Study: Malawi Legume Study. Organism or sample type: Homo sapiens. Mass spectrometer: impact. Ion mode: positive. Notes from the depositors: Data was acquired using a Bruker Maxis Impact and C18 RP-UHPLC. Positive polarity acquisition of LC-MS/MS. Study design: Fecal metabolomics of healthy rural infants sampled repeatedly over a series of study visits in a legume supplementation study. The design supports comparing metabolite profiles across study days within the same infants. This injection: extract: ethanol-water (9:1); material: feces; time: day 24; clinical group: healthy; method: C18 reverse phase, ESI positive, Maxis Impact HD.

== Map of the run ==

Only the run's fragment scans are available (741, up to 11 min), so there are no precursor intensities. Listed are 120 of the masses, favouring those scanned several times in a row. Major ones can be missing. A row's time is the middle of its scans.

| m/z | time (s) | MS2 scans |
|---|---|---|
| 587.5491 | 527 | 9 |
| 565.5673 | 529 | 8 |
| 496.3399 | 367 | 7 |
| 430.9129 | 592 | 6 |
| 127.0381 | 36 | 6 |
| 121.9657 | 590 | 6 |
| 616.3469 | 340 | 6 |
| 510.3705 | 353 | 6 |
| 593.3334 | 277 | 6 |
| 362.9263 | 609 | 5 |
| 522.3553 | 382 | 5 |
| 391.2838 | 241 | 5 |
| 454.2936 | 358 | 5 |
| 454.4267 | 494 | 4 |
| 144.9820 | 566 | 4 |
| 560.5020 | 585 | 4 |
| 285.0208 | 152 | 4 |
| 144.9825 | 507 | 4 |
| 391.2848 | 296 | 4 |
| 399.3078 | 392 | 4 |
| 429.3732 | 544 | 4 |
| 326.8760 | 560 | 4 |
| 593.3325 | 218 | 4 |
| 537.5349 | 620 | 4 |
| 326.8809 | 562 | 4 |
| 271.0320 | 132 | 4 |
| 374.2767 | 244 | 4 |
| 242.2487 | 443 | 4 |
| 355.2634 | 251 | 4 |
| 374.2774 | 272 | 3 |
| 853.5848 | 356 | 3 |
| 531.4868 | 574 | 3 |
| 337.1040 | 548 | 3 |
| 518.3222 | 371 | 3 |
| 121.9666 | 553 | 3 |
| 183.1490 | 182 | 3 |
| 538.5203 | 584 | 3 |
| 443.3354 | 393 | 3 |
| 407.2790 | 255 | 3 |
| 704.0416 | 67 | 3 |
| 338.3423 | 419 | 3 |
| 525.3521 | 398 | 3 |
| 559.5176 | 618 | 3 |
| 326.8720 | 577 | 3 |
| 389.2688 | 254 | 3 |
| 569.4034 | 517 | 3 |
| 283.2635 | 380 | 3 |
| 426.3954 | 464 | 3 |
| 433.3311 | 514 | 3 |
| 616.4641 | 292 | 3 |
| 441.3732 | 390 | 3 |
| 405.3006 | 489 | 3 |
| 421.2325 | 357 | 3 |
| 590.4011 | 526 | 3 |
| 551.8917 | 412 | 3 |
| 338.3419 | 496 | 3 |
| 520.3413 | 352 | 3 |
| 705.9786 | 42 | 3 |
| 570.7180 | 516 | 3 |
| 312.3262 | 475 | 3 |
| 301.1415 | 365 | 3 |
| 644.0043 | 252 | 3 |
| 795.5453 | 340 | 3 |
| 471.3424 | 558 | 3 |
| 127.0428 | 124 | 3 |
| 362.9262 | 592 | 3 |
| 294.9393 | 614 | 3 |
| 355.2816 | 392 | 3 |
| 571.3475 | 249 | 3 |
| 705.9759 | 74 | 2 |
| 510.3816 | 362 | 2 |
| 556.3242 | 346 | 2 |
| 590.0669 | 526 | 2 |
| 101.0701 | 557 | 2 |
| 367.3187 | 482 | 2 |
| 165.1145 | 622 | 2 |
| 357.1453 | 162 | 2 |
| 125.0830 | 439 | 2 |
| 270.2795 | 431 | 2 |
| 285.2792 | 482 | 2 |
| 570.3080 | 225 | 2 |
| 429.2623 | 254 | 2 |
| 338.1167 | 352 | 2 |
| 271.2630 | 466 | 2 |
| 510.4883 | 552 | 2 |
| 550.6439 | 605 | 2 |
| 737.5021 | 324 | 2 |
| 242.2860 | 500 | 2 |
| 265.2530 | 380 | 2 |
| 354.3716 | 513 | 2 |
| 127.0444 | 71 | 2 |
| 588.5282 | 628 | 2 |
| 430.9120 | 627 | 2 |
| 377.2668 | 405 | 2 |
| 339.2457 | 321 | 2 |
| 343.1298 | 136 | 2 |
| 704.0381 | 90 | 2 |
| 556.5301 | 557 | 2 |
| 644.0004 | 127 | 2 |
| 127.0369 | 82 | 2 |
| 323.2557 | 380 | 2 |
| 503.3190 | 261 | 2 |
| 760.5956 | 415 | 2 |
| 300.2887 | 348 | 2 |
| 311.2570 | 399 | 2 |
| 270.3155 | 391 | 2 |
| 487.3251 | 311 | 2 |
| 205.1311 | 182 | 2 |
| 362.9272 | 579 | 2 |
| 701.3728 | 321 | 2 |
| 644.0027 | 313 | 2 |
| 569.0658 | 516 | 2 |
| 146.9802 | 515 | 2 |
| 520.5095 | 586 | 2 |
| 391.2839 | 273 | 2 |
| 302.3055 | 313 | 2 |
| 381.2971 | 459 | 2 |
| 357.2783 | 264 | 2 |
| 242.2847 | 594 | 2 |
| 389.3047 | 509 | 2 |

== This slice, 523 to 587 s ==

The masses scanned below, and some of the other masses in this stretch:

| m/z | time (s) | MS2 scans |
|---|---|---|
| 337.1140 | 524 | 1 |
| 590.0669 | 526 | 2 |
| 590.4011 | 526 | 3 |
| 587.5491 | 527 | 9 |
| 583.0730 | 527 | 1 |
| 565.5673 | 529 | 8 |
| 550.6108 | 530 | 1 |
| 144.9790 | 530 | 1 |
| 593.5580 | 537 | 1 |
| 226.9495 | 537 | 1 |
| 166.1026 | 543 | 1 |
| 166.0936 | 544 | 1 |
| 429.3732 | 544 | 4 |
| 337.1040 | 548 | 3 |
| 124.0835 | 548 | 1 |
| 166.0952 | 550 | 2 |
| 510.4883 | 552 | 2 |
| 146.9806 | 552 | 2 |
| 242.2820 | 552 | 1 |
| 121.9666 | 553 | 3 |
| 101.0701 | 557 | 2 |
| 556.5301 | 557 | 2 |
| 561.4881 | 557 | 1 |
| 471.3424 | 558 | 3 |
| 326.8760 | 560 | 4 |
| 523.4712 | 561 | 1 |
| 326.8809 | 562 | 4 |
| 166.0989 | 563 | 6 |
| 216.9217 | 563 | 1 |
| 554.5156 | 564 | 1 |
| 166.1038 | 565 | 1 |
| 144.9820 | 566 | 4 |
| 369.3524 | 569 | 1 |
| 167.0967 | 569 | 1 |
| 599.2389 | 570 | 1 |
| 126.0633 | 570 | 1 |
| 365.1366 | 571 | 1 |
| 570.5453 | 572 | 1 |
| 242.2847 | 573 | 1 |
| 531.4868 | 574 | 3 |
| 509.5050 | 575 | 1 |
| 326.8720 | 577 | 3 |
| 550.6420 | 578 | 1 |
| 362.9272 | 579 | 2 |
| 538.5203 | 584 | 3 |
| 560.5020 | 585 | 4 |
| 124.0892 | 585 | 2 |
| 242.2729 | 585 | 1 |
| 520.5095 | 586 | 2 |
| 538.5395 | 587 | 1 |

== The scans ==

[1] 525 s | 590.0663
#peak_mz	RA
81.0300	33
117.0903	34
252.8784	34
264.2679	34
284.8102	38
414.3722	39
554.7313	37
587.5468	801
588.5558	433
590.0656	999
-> Reads as inorganic or metal-containing ion. A better scan would help confirm this.

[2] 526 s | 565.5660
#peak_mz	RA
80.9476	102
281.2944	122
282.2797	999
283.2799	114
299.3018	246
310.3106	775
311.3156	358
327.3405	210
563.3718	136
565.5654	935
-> Ion formula probably C36H73N2O2+.
Chance of each structure for C36H72N2O2 [M+H]+: N-[2-(hexadecanoylamino)ethyl]octadecanamide, CCCCCCCCCCCCCCCCCC(=O)NCCNC(=O)CCCCCCCCCCCCCCC 22%; N-[4-(hexadecanoylamino)butyl]hexadecanamide, CCCCCCCCCCCCCCCC(=O)NCCCCNC(=O)CCCCCCCCCCCCCCC 13%; something else 65%
Assigned peaks: 281.2944: C18H37N2+; 282.2797: C18H36NO+; 310.3106: C20H40NO+; 565.5654: precursor

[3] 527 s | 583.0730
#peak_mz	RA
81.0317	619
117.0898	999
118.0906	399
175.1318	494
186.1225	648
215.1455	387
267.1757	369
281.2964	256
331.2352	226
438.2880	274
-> Reads as inorganic or metal-containing ion. A better scan would help confirm this.

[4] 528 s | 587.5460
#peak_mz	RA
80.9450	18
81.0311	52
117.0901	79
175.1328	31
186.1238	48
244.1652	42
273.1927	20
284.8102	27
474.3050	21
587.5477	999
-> Ion formula probably C36H72N2NaO2+. Another ion of the same compound would help confirm this.

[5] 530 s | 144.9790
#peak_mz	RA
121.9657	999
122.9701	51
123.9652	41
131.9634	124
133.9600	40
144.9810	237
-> Reads as inorganic or metal-containing ion.

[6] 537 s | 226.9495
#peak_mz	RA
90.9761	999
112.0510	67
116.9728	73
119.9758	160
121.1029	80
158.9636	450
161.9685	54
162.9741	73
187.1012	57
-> Reads as salt cluster ion. A better scan would help confirm this.

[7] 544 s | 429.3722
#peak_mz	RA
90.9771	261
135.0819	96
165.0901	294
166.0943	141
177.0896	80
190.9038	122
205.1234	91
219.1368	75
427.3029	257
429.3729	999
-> Ion formula probably C29H49O2+.

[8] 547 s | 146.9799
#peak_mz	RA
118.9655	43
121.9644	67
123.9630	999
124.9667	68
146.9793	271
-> Reads as inorganic or metal-containing ion.

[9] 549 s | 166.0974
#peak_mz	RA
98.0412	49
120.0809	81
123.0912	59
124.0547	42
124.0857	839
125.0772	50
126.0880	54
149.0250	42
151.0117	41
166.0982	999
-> C8H12N3O+; most likely C8H11N3O as [M+H]+. No structure assigned. A better scan would help confirm this.
Assigned peaks: 123.0912: C7H11N2+ loss of HNCO; 124.0857: C6H10N3+ loss of C2H2O; 166.0982: precursor

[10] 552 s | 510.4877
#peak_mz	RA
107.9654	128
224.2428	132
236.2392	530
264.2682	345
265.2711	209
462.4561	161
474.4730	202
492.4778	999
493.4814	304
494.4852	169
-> C32H64NO3+; most likely C32H63NO3 as [M+H]+. No structure assigned. Likely class: Sphingolipids.
Assigned peaks: 236.2392: C16H30N+; 264.2682: C18H34N+; 492.4778: C32H62NO2+ loss of H2O

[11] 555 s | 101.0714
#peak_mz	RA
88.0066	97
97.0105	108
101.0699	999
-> C4H9N2O+; most likely C4H8N2O as [M+H]+. No structure assigned.

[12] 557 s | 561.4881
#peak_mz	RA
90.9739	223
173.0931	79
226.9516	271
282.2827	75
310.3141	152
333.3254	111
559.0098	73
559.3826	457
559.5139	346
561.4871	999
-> Ion formula probably C34H66NaO4+. Another ion of the same compound would help confirm this.

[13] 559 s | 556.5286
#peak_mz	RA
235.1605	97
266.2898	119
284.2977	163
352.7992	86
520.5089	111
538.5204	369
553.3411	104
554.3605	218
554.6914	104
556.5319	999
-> Ion formula probably C34H70NO4+.

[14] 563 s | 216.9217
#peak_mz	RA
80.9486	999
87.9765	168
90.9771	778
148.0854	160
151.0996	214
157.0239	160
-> Reads as inorganic or metal-containing ion.

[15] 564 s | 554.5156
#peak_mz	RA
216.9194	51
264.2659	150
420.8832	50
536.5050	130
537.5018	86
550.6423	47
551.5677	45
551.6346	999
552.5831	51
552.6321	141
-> Ion formula probably C34H68NO4+. Some main peaks are unassigned, so the spectrum may be mixed.

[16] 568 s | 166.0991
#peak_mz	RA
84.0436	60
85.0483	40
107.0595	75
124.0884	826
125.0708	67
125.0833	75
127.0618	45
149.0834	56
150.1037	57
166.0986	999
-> C8H12N3O+; most likely C8H11N3O as [M+H]+. No structure assigned.

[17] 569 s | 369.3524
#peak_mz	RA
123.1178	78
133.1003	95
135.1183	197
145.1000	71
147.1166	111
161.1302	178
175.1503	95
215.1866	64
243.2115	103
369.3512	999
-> Composition C27H45+; not identified further.

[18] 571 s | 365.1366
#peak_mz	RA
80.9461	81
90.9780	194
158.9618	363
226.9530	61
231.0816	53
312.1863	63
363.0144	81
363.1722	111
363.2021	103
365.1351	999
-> Ion formula probably C20H22NaO5+. A better scan would help confirm this.

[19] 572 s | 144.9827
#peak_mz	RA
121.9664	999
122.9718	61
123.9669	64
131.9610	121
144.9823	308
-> Reads as inorganic or metal-containing ion.

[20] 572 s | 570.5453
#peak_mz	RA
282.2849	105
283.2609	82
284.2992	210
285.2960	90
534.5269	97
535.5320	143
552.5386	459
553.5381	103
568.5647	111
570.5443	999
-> Ion formula probably C35H72NO4+.

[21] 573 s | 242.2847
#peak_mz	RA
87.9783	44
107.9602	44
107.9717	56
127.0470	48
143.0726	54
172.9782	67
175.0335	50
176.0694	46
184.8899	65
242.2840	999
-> Ion formula probably C16H36N+.

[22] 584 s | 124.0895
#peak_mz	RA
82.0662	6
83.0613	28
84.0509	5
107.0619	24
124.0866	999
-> Composition C6H10N3+; not identified further.
Assigned peaks: 82.0662: C5H8N+ loss of CH2N2; 83.0613: C4H7N2+ loss of C2H3N; 124.0866: precursor

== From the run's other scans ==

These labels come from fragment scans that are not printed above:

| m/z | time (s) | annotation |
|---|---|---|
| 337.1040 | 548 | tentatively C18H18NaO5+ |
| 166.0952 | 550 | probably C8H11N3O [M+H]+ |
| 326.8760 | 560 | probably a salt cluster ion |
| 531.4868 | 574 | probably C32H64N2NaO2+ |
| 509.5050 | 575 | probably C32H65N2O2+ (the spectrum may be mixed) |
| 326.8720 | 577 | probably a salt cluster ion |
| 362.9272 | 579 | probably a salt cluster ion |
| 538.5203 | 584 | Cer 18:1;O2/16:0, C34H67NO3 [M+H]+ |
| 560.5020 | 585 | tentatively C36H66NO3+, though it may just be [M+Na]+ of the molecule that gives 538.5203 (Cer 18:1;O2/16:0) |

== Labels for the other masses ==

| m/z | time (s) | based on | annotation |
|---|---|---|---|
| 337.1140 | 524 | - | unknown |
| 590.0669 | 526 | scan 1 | probably an inorganic or metal-containing ion |
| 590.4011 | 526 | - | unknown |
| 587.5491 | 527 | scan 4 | tentatively C36H72N2NaO2+ |
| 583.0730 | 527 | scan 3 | probably an inorganic or metal-containing ion |
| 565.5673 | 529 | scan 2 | tentatively C36H73N2O2+ |
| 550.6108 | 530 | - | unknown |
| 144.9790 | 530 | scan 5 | probably an inorganic or metal-containing ion |
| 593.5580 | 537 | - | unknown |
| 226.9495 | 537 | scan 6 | probably a salt cluster ion |
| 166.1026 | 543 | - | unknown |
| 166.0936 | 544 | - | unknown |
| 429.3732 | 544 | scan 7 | tentatively C29H49O2+ |
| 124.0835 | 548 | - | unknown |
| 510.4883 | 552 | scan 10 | probably C32H63NO3 [M+H]+ |
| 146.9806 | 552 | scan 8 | probably an inorganic or metal-containing ion |
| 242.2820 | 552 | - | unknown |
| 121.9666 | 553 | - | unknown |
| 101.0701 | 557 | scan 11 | probably C4H8N2O [M+H]+ |
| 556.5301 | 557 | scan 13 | tentatively C34H70NO4+ |
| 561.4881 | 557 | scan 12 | tentatively C34H66NaO4+ |
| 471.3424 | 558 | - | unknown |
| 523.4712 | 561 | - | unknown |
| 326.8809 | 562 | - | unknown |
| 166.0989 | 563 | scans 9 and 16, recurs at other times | probably C8H11N3O [M+H]+ (perhaps background, or a peak's tail) |
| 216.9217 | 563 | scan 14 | probably an inorganic or metal-containing ion |
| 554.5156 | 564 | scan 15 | tentatively C34H68NO4+ (the spectrum may be mixed) |
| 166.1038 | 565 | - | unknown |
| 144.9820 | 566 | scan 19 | probably an inorganic or metal-containing ion |
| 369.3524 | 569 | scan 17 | probably C27H45+ |
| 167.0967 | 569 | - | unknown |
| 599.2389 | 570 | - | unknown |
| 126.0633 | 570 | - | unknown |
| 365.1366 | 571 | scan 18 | tentatively C20H22NaO5+ |
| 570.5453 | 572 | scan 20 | tentatively C35H72NO4+ |
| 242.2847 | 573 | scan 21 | tentatively C16H36N+ |
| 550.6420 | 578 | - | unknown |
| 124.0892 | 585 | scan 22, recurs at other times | C6H10N3+ (perhaps background, or a peak's tail) |
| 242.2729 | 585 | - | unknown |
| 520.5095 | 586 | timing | probably [M+H-H2O]+ of the molecule that gives 538.5203 (Cer 18:1;O2/16:0) |
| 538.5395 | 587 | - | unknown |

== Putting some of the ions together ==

- At 584 s, 2 masses probably come from one molecule, Cer 18:1;O2/16:0 (C34H67NO3): 538.5203 [M+H]+ and 520.5095 [M+H-H2O]+.